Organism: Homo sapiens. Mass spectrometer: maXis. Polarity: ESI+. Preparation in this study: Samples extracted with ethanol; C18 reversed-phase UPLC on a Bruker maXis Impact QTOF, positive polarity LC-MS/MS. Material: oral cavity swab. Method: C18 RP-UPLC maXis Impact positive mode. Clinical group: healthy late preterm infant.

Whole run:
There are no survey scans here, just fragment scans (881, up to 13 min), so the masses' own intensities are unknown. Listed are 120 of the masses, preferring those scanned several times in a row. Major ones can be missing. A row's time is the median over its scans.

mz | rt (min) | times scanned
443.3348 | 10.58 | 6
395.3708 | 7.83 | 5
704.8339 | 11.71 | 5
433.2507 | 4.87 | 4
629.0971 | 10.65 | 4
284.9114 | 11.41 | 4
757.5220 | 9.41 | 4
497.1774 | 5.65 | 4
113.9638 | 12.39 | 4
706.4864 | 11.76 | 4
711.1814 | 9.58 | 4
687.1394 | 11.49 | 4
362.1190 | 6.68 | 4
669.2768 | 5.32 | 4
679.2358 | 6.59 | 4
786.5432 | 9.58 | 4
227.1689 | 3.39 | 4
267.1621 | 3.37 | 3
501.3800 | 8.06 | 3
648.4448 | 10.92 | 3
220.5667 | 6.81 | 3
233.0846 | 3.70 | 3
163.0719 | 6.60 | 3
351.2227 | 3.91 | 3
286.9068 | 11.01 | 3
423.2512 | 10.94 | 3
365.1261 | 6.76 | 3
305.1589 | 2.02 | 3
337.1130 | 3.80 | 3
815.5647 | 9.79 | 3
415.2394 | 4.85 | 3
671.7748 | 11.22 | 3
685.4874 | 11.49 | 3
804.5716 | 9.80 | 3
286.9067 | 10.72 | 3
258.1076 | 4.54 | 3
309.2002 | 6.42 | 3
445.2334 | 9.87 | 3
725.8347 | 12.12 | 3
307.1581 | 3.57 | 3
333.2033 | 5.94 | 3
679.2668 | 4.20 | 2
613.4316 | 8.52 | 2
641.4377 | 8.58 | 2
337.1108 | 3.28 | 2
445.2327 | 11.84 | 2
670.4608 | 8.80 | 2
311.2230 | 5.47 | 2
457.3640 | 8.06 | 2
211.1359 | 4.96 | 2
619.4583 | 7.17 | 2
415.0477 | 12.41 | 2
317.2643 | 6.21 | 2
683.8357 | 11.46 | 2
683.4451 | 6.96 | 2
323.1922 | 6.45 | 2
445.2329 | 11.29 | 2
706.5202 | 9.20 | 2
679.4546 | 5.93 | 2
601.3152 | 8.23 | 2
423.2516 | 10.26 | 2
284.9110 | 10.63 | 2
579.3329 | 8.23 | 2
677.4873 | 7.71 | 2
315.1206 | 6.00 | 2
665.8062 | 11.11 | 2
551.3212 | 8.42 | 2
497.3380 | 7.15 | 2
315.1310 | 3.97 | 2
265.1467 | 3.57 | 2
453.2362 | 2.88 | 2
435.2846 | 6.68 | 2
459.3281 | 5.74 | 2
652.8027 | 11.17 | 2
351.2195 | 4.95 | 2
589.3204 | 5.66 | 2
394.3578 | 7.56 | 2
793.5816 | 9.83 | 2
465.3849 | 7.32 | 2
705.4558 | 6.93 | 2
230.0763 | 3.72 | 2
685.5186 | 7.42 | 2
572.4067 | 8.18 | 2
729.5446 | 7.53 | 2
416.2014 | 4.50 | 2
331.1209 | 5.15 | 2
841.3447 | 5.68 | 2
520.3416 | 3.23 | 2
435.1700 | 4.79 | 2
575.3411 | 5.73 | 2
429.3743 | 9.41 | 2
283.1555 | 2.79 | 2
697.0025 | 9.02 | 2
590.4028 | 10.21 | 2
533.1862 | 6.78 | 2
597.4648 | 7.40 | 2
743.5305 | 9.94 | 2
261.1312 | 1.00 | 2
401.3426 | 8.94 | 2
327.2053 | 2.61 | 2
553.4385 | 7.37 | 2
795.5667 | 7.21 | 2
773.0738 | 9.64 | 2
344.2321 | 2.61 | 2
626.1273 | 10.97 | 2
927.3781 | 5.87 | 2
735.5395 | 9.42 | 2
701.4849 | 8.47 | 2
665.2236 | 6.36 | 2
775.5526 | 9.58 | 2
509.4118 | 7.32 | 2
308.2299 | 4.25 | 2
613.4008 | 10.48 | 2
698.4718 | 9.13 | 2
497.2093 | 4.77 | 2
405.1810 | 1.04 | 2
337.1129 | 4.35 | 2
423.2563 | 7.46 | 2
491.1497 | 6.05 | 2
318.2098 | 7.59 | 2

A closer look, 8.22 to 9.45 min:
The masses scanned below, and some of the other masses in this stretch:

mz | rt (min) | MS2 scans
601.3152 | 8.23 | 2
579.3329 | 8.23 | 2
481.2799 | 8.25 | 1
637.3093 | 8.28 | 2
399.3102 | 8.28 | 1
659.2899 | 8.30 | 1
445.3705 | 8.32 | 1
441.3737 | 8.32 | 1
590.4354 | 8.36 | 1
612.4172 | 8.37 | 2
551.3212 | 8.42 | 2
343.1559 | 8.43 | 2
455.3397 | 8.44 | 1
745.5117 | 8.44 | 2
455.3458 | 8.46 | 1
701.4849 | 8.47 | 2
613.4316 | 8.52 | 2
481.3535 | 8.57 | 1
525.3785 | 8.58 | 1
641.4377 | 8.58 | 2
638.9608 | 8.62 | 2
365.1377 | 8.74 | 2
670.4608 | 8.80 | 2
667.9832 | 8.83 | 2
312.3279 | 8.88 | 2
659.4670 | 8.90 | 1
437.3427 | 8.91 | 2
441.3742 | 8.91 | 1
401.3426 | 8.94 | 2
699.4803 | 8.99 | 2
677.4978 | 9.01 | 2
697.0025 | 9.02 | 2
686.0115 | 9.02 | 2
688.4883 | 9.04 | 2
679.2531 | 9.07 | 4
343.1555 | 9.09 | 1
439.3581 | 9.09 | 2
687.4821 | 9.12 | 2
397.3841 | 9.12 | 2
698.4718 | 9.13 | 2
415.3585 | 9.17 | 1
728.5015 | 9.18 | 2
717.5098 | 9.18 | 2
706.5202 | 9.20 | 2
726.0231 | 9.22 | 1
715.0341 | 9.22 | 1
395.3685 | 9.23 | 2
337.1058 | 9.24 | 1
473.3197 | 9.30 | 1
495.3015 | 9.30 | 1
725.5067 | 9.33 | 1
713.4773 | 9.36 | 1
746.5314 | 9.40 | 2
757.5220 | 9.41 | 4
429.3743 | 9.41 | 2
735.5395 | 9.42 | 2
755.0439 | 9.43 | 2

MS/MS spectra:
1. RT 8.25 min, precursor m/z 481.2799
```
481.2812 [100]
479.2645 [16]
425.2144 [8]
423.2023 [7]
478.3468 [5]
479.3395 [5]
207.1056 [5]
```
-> Best ion formula, uncertain: C32H37N2O2+. This scan alone may not settle the call.

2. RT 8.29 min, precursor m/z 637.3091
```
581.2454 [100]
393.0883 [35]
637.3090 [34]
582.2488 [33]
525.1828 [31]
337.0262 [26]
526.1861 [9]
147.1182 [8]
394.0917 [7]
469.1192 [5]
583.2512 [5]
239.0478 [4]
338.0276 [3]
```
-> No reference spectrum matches. Formula candidates: C29H49O15+ 0.27. Neutral losses: C4H8 to 581.2454.

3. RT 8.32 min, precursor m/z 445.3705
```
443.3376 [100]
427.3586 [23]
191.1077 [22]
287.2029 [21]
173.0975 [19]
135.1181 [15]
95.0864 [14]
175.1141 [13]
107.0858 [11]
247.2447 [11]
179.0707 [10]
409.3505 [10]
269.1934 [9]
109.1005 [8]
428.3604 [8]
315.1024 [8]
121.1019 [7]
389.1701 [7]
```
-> C29H49O3+; most likely C29H48O3 as [M+H]+. No structure assigned. Confidence 0.72. Likely class: Steroids and steroid derivatives. This scan alone may not settle the call.
Annotated peaks: 95.0864 C7H11+; 107.0858 C8H11+; 109.1005 C8H13+; 121.1019 C9H13+; 135.1181 C10H15+; 173.0975 C12H13O+; 175.1141 C12H15O+; 179.0707 C10H11O3+; 191.1077 C12H15O2+; 247.2447 C18H31+; 287.2029 C19H27O2+; 409.3505 C29H45O+; 427.3586 C29H47O2+

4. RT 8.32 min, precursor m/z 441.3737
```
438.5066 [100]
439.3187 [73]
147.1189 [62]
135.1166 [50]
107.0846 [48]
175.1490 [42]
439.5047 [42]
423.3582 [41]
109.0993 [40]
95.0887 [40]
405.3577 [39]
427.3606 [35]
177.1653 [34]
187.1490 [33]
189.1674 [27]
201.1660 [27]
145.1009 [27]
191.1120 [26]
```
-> C30H49O2+; most likely C30H48O2 as [M+H]+. No structure assigned. Confidence 0.77.
Annotated peaks: 107.0846 C8H11+; 135.1166 C10H15+; 145.1009 C11H13+; 147.1189 C11H15+; 175.1490 C13H19+; 177.1653 C13H21+; 187.1490 C14H19+; 201.1660 C15H21+; 423.3582 C30H47O+; 427.3606 C29H47O2+

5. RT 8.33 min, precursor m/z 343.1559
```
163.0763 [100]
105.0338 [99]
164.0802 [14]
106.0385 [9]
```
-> [M+H]+ of C20H22O5; best candidate, uncertain: Di(propylene glycol) dibenzoate, CC(COCC(C)OC(=O)c1ccccc1)OC(=O)c1ccccc1. Confidence 0.61. Likely class: Benzene and substituted derivatives.
Candidates for C20H22O5 [M+H]+, with the chance of each: Di(propylene glycol) dibenzoate, CC(COCC(C)OC(=O)c1ccccc1)OC(=O)c1ccccc1, p=0.61; 2-(2-benzoyloxypropoxy)propyl benzoate, CC(COC(=O)c1ccccc1)OCC(C)OC(=O)c1ccccc1, p=0.11; 3-(3-benzoyloxypropoxy)propyl benzoate, O=C(OCCCOCCCOC(=O)c1ccccc1)c1ccccc1, p=0.10; 2-(1-benzoyloxypropan-2-yloxy)propyl benzoate, CC(COC(=O)c1ccccc1)OC(C)COC(=O)c1ccccc1, p=0.09; something else, p=0.09
Annotated peaks: 105.0338 C7H5O+; 163.0763 C10H11O2+

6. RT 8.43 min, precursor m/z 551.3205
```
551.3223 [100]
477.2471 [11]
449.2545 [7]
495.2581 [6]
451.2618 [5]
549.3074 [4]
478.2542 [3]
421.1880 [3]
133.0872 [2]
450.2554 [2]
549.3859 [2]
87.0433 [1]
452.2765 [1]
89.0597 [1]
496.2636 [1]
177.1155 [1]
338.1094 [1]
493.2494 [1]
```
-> Best ion formula, uncertain: C28H48NaO9+. Another ion of the same compound would help confirm this. Confidence 0.69.
Annotated peaks: 87.0433 C4H7O2+; 89.0597 C4H9O2+; 133.0872 C6H13O3+; 421.1880 C20H30NaO8+; 477.2471 C24H38NaO8+; 495.2581 C24H40NaO9+; 551.3223 C28H48NaO9+ (precursor)

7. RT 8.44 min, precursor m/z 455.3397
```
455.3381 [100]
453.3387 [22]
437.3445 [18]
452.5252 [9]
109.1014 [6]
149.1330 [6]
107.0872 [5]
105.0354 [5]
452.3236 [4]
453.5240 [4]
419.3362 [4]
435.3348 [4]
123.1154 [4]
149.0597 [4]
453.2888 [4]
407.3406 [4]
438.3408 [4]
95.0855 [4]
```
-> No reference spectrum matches. No confident formula. Neutral losses: HF to 435.3348. Small ions: 107.0872 C8H11+.

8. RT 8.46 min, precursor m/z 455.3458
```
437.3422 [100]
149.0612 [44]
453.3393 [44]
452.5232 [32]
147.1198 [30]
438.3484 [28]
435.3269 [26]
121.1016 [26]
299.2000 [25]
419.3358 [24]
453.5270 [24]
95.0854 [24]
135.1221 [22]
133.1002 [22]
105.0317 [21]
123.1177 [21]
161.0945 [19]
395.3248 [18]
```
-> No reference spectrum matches. No confident formula. Neutral losses: C2H4O2 to 395.3248. Small ions: 123.1177 C9H15+.

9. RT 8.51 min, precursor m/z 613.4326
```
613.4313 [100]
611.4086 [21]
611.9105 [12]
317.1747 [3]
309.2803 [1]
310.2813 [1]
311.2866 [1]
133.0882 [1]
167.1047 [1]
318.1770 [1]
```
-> Best ion formula, uncertain: C32H62NaO9+. Another ion of the same compound would help confirm this.

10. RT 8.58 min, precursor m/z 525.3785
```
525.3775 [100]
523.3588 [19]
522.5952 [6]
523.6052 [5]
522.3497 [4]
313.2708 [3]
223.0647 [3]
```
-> Composition C28H54NaO7+; not identified further. This scan alone may not settle the call.

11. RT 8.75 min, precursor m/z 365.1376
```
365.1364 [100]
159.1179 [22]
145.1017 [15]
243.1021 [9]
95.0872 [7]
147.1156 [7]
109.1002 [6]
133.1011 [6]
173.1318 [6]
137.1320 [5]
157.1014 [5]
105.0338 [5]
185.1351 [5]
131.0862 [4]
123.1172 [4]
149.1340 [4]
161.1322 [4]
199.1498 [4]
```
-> Best ion formula, uncertain: C22H21O5+. Confidence 0.68.
Annotated peaks: 95.0872 C7H11+; 105.0338 C7H5O+; 109.1002 C8H13+; 131.0862 C10H11+; 133.1011 C10H13+; 145.1017 C11H13+; 147.1156 C11H15+; 157.1014 C12H13+; 159.1179 C12H15+; 243.1021 C15H15O3+; 365.1364 C22H21O5+ (precursor)

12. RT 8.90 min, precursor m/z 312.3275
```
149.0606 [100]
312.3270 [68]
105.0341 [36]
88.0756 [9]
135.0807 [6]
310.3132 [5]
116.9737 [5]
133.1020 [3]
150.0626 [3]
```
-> Composition C20H42NO+; not identified further. This scan alone may not settle the call.

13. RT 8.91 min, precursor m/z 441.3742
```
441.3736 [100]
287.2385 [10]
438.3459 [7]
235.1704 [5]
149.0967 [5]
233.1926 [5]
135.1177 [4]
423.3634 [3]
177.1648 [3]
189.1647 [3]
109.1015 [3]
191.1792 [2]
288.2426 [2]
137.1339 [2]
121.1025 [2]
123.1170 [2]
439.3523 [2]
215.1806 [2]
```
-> C30H49O2+; most likely C30H48O2 as [M+H]+. No structure assigned. This scan alone may not settle the call. Confidence 0.71.
Candidates for C30H48O2 [M+H]+, with the chance of each: 11-oxo-alpha-amyrin, CC1CCC2(C)CCC3(C)C(=CC(=O)C4C5(C)CCC(O)C(C)(C)C5CCC43C)C2C1C, p=0.12; 11-oxo-beta-amyrin, CC1(C)CCC2(C)CCC3(C)C(=CC(=O)C4C5(C)CCC(O)C(C)(C)C5CCC43C)C2C1, p=0.10; something else, p=0.78
Annotated peaks: 109.1015 C8H13+; 121.1025 C9H13+; 123.1170 C9H15+; 135.1177 C10H15+; 137.1339 C10H17+; 149.0967 C10H13O+; 177.1648 C13H21+; 189.1647 C14H21+; 191.1792 C14H23+; 215.1806 C16H23+; 233.1926 C16H25O+; 235.1704 C15H23O2+; 287.2385 C20H31O+; 423.3634 C30H47O+; 441.3736 C30H49O2+ (precursor)

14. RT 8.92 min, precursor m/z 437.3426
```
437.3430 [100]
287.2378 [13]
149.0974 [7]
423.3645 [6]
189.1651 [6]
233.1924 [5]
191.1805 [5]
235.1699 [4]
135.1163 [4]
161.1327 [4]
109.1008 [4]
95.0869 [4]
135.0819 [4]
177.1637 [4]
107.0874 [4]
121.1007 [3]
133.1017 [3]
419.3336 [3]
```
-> Composition C30H45O2+; not identified further. Confidence 0.98. Likely class: Prenol lipids. This scan alone may not settle the call.
Candidates for C30H44O2 [M+H]+, with the chance of each: CC1CCC2(C)CCC3(C)C(=CC(=O)C4C5(C)C=CC(=O)C(C)(C)C5CCC43C)C2C1C (in silico), p=0.05; CC1(C)CCC2(C)CCC3(C)C(=CC(=O)C4C5(C)C=CC(=O)C(C)(C)C5CCC43C)C2C1 (in silico), p=0.05; something else, p=0.90
Annotated peaks: 95.0869 C7H11+; 107.0874 C8H11+; 109.1008 C8H13+; 121.1007 C9H13+; 133.1017 C10H13+; 135.0819 C9H11O+; 135.1163 C10H15+; 149.0974 C10H13O+; 161.1327 C12H17+; 177.1637 C13H21+; 189.1651 C14H21+; 191.1805 C14H23+; 233.1924 C16H25O+; 235.1699 C15H23O2+; 287.2378 C20H31O+; 419.3336 C30H43O+; 437.3430 C30H45O2+ (precursor)

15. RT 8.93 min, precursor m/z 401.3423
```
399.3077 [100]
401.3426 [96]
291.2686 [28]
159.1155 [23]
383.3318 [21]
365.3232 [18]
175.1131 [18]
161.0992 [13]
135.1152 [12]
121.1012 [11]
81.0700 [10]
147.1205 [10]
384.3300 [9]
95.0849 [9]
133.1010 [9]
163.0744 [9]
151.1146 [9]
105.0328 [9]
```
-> C27H45O2+; most likely C27H44O2 as [M+H]+. No structure assigned. This scan alone may not settle the call. Confidence 0.87.
Candidates for C27H44O2 [M+H]+, with the chance of each: 7-Oxocholesterol, CC(C)CCCC(C)C1CCC2C3C(=O)C=C4CC(O)CCC4(C)C3CCC12C, p=0.23; CC(C)CCCC(C)C1CCC2C3C(=O)C=C4CCCC(O)C4(C)C3CCC12C, p=0.07; CC(C)CCCC(C)C1CCC2C3C(C=O)=C4CC(O)CCC4(C)C3CCC12C, p=0.06; something else, p=0.64
Annotated peaks: 81.0700 C6H9+; 95.0849 C7H11+; 105.0328 C7H5O+; 121.1012 C9H13+; 133.1010 C10H13+; 135.1152 C10H15+; 159.1155 C12H15+; 163.0744 C10H11O2+; 175.1131 C12H15O+; 291.2686 C20H35O+; 365.3232 C27H41+; 383.3318 C27H43O+; 401.3426 C27H45O2+ (precursor)

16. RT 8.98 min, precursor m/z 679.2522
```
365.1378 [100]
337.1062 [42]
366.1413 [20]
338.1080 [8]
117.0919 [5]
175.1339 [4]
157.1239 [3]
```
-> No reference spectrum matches. Formula candidates: C40H39O10+ 0.30.

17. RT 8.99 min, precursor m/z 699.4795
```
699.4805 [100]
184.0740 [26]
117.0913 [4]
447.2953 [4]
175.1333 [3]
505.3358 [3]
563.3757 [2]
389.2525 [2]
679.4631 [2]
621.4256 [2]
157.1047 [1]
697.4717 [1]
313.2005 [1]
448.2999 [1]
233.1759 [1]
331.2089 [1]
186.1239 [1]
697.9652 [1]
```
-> Tentatively the lipid PC 30:4 (C38H68NO8P, [M+H]+). The selected precursor is its M+1 isotope peak. Confidence 0.58.

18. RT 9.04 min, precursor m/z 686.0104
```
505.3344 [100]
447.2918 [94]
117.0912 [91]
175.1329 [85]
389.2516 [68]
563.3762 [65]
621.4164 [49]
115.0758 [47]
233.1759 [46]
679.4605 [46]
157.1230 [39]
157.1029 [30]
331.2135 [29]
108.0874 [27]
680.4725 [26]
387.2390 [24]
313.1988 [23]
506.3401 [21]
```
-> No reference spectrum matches. No confident formula.

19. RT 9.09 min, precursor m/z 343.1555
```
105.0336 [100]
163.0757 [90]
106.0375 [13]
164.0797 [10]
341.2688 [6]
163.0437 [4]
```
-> [M+H]+ of C20H22O5; best candidate, uncertain: Di(propylene glycol) dibenzoate, CC(COCC(C)OC(=O)c1ccccc1)OC(=O)c1ccccc1. Confidence 0.60. Likely class: Benzene and substituted derivatives.
Candidates for C20H22O5 [M+H]+, with the chance of each: Di(propylene glycol) dibenzoate, CC(COCC(C)OC(=O)c1ccccc1)OC(=O)c1ccccc1, p=0.60; 2-(2-benzoyloxypropoxy)propyl benzoate, CC(COC(=O)c1ccccc1)OCC(C)OC(=O)c1ccccc1, p=0.11; 3-(3-benzoyloxypropoxy)propyl benzoate, O=C(OCCCOCCCOC(=O)c1ccccc1)c1ccccc1, p=0.10; 2-(1-benzoyloxypropan-2-yloxy)propyl benzoate, CC(COC(=O)c1ccccc1)OC(C)COC(=O)c1ccccc1, p=0.09; something else, p=0.10
Annotated peaks: 105.0336 C7H5O+; 163.0757 C10H11O2+

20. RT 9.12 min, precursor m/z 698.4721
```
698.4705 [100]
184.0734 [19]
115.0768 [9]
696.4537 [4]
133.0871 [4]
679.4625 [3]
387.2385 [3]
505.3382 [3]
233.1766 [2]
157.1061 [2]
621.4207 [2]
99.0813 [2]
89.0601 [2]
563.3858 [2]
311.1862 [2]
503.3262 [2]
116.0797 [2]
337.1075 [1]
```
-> Tentatively the lipid PC 30:4 (C38H68NO8P, [M+H]+). This scan alone may not settle the call. Confidence 0.65.
Annotated peaks: 99.0813 C6H11O+; 115.0768 C6H11O2+; 184.0734 C5H15NO4P+; 233.1766 C12H25O4+; 311.1862 C17H27O5+; 563.3858 C33H56O5P+; 698.4705 C38H69NO8P+ (precursor)

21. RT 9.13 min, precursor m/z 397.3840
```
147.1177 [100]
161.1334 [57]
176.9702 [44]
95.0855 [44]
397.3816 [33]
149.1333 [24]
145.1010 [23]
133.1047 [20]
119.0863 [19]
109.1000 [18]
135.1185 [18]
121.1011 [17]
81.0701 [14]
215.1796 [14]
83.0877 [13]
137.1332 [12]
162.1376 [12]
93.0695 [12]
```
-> Best ion formula, uncertain: C29H49+. This scan alone may not settle the call. Confidence 0.84.
Annotated peaks: 81.0701 C6H9+; 93.0695 C7H9+; 95.0855 C7H11+; 109.1000 C8H13+; 119.0863 C9H11+; 121.1011 C9H13+; 135.1185 C10H15+; 137.1332 C10H17+; 145.1010 C11H13+; 147.1177 C11H15+; 149.1333 C11H17+; 161.1334 C12H17+; 215.1796 C16H23+; 397.3816 C29H49+ (precursor)

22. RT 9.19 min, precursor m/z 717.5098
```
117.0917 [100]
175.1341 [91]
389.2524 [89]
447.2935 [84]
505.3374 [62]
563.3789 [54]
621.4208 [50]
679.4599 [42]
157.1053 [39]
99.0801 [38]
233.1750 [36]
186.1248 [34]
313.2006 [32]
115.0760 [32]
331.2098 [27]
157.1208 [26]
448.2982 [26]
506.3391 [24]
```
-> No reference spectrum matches. Formula candidates: C46H69O6+ 0.20.

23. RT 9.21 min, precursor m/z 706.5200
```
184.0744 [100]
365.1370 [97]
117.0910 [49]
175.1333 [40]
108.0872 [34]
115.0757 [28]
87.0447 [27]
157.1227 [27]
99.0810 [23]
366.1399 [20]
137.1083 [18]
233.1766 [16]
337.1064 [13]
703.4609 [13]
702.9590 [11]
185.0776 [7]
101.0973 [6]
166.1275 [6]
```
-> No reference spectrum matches. No confident formula. Small ions: 137.1083 C8H13N2+, 87.0447 C4H7O2+.

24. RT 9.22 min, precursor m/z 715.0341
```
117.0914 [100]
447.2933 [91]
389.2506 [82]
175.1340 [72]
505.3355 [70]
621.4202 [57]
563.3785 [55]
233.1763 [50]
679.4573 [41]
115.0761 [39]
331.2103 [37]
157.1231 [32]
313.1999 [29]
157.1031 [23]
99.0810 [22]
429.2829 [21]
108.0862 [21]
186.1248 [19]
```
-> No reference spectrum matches. No confident formula.

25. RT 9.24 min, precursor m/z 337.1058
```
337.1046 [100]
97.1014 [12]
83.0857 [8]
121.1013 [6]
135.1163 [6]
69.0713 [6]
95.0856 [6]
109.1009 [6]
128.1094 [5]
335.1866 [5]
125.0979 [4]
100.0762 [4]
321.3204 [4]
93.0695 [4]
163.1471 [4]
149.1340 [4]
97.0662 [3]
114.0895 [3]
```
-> Best ion formula, uncertain: C18H18NaO5+. This scan alone may not settle the call. Confidence 0.82.
Annotated peaks: 69.0713 C5H9+; 83.0857 C6H11+; 95.0856 C7H11+; 97.0662 C6H9O+; 97.1014 C7H13+; 121.1013 C9H13+; 125.0979 C8H13O+; 337.1046 C18H18NaO5+ (precursor)

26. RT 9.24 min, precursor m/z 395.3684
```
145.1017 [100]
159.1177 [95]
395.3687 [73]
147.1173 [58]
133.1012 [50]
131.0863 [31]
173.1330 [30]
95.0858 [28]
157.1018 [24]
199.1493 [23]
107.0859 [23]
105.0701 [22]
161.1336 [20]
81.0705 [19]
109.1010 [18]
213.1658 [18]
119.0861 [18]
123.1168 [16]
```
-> Best ion formula, uncertain: C29H47+. Confidence 0.88. Likely class: Steroids and steroid derivatives.
Candidates, with the chance of each: Ikshusterol, CCC(CCC(C)C1CCC2C3C(O)C=C4CC(O)CCC4(C)C3CCC12C)C(C)C as [M+H-2H2O]+, p=0.19; Stigmast-4-ene-3,6-diol, CCC(CCC(C)C1CCC2C3CC(O)C4=CC(O)CCC4(C)C3CCC12C)C(C)C as [M+H-2H2O]+, p=0.04; CCC(CCC(C)C1CCC2C3C=CC4=CC=CCC4(C)C3CCC12C)C(C)C as [M+H]+, p=0.04; something else, p=0.73
Annotated peaks: 81.0705 C6H9+; 95.0858 C7H11+; 105.0701 C8H9+; 107.0859 C8H11+; 109.1010 C8H13+; 119.0861 C9H11+; 123.1168 C9H15+; 131.0863 C10H11+; 133.1012 C10H13+; 145.1017 C11H13+; 147.1173 C11H15+; 157.1018 C12H13+; 159.1177 C12H15+; 161.1336 C12H17+; 173.1330 C13H17+; 199.1493 C15H19+; 213.1658 C16H21+; 395.3687 C29H47+ (precursor)

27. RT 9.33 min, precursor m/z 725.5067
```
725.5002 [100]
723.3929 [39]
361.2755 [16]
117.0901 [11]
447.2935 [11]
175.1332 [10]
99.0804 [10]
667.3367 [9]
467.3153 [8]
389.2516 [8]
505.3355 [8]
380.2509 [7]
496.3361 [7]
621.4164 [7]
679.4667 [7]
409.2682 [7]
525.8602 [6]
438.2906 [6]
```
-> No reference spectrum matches. No confident formula. Neutral losses: C2H6O to 679.4667.

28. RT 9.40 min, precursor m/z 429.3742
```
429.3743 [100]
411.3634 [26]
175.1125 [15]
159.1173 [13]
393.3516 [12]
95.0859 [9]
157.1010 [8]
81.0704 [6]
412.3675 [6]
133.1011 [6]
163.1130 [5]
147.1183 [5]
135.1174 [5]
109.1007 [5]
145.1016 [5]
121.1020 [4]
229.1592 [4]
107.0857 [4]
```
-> Tentatively CCC(CCC(C)C1CCC2C3C(=O)C=C4CC(O)CCC4(C)C3CCC12C)C(C)C or a related isomer (C29H48O2, [M+H]+). Confidence 0.51. Likely class: Steroids and steroid derivatives.
Candidates for C29H48O2 [M+H]+, with the chance of each: CCC(CCC(C)C1CCC2C3C(=O)C=C4CC(O)CCC4(C)C3CCC12C)C(C)C, p=0.24; 6alpha-hydroxystigmast-4-en-3-one, CCC(CCC(C)C1CCC2C3CC(O)C4=CC(=O)CCC4(C)C3CCC12C)C(C)C, p=0.10; CCC(CCC(C)C1CCC2C3C(C=O)=C4CC(O)CCC4(C)C3CCC12C)C(C)C, p=0.05; something else, p=0.61
Annotated peaks: 81.0704 C6H9+; 95.0859 C7H11+; 107.0857 C8H11+; 109.1007 C8H13+; 121.1020 C9H13+; 133.1011 C10H13+; 135.1174 C10H15+; 145.1016 C11H13+; 147.1183 C11H15+; 157.1010 C12H13+; 159.1173 C12H15+; 163.1130 C11H15O+; 175.1125 C12H15O+; 229.1592 C16H21O+; 393.3516 C29H45+; 411.3634 C29H47O+; 429.3743 C29H49O2+ (precursor)

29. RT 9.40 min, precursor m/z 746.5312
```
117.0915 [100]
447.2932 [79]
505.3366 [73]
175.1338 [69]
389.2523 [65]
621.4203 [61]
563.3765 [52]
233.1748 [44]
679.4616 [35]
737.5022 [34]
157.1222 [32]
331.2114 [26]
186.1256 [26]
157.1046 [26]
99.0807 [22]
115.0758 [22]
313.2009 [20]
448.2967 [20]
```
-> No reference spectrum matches. Formula candidates: C40H77NO9P+ 0.26.

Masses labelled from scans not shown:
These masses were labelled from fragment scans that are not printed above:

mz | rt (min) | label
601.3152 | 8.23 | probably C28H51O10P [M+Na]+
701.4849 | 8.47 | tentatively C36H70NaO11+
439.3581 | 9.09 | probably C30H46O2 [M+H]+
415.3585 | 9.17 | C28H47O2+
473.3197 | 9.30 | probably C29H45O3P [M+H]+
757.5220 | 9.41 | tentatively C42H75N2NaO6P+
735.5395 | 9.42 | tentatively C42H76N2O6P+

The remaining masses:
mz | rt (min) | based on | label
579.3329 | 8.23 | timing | probably [M+H]+ of the molecule that gives 601.3152 (C28H51O10P)
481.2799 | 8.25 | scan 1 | tentatively C32H37N2O2+
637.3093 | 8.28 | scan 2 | unlabelled
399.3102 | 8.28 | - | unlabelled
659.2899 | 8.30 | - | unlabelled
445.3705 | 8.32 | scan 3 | probably C29H48O3 [M+H]+
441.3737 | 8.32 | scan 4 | probably C30H48O2 [M+H]+
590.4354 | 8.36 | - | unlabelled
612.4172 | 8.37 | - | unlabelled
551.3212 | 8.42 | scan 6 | tentatively C28H48NaO9+
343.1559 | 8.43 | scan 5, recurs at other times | tentatively Di(propylene glycol) dibenzoate, C20H22O5 [M+H]+, usually a lab contaminant (perhaps background, or a peak's tail)
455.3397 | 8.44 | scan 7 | unlabelled
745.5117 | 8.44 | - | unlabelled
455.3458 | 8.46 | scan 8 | unlabelled
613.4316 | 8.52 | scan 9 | tentatively C32H62NaO9+
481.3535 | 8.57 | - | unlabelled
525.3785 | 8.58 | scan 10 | probably C28H54NaO7+
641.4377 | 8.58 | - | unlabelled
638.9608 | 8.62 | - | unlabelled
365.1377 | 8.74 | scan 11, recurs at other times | tentatively C22H21O5+ (perhaps background, or a peak's tail)
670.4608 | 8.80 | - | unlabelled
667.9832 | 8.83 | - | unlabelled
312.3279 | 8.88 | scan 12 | probably C20H42NO+
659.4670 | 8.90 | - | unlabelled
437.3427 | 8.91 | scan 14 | probably C30H45O2+
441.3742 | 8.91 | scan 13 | probably C30H48O2 [M+H]+
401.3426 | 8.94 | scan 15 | probably C27H44O2 [M+H]+
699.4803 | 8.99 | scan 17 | perhaps an isotope peak of C38H69NO8P+
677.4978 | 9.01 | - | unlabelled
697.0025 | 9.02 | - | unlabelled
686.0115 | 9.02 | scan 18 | unlabelled
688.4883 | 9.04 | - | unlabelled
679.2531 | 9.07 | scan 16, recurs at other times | unlabelled (perhaps background, or a peak's tail)
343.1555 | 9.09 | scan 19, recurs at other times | tentatively Di(propylene glycol) dibenzoate, C20H22O5 [M+H]+, usually a lab contaminant (perhaps background, or a peak's tail)
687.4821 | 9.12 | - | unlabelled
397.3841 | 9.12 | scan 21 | tentatively C29H49+
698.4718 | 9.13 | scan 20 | tentatively PC 30:4, C38H68NO8P [M+H]+
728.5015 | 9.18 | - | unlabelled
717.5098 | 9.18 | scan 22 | unlabelled
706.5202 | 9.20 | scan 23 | unlabelled
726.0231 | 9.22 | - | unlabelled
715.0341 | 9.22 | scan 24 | unlabelled
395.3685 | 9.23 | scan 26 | tentatively C29H47+
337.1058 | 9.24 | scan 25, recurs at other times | tentatively C18H18NaO5+ (perhaps background, or a peak's tail)
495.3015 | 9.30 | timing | probably [M+Na]+ of the molecule that gives 473.3197 (C29H45O3P)
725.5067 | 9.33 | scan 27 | unlabelled
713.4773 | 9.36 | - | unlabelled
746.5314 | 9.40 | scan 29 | unlabelled
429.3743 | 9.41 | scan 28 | tentatively CCC(CCC(C)C1CCC2C3C(=O)C=C4CC(O)CCC4(C)C3CCC12C)C(C)C or an isomer, C29H48O2 [M+H]+
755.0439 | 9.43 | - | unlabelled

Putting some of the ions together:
- At 8.23 min, 2 masses probably come from one molecule, C28H51O10P: 601.3152 [M+Na]+ and 579.3329 [M+H]+.
- At 9.30 min, 2 masses probably come from one molecule, C29H45O3P: 473.3197 [M+H]+ and 495.3015 [M+Na]+.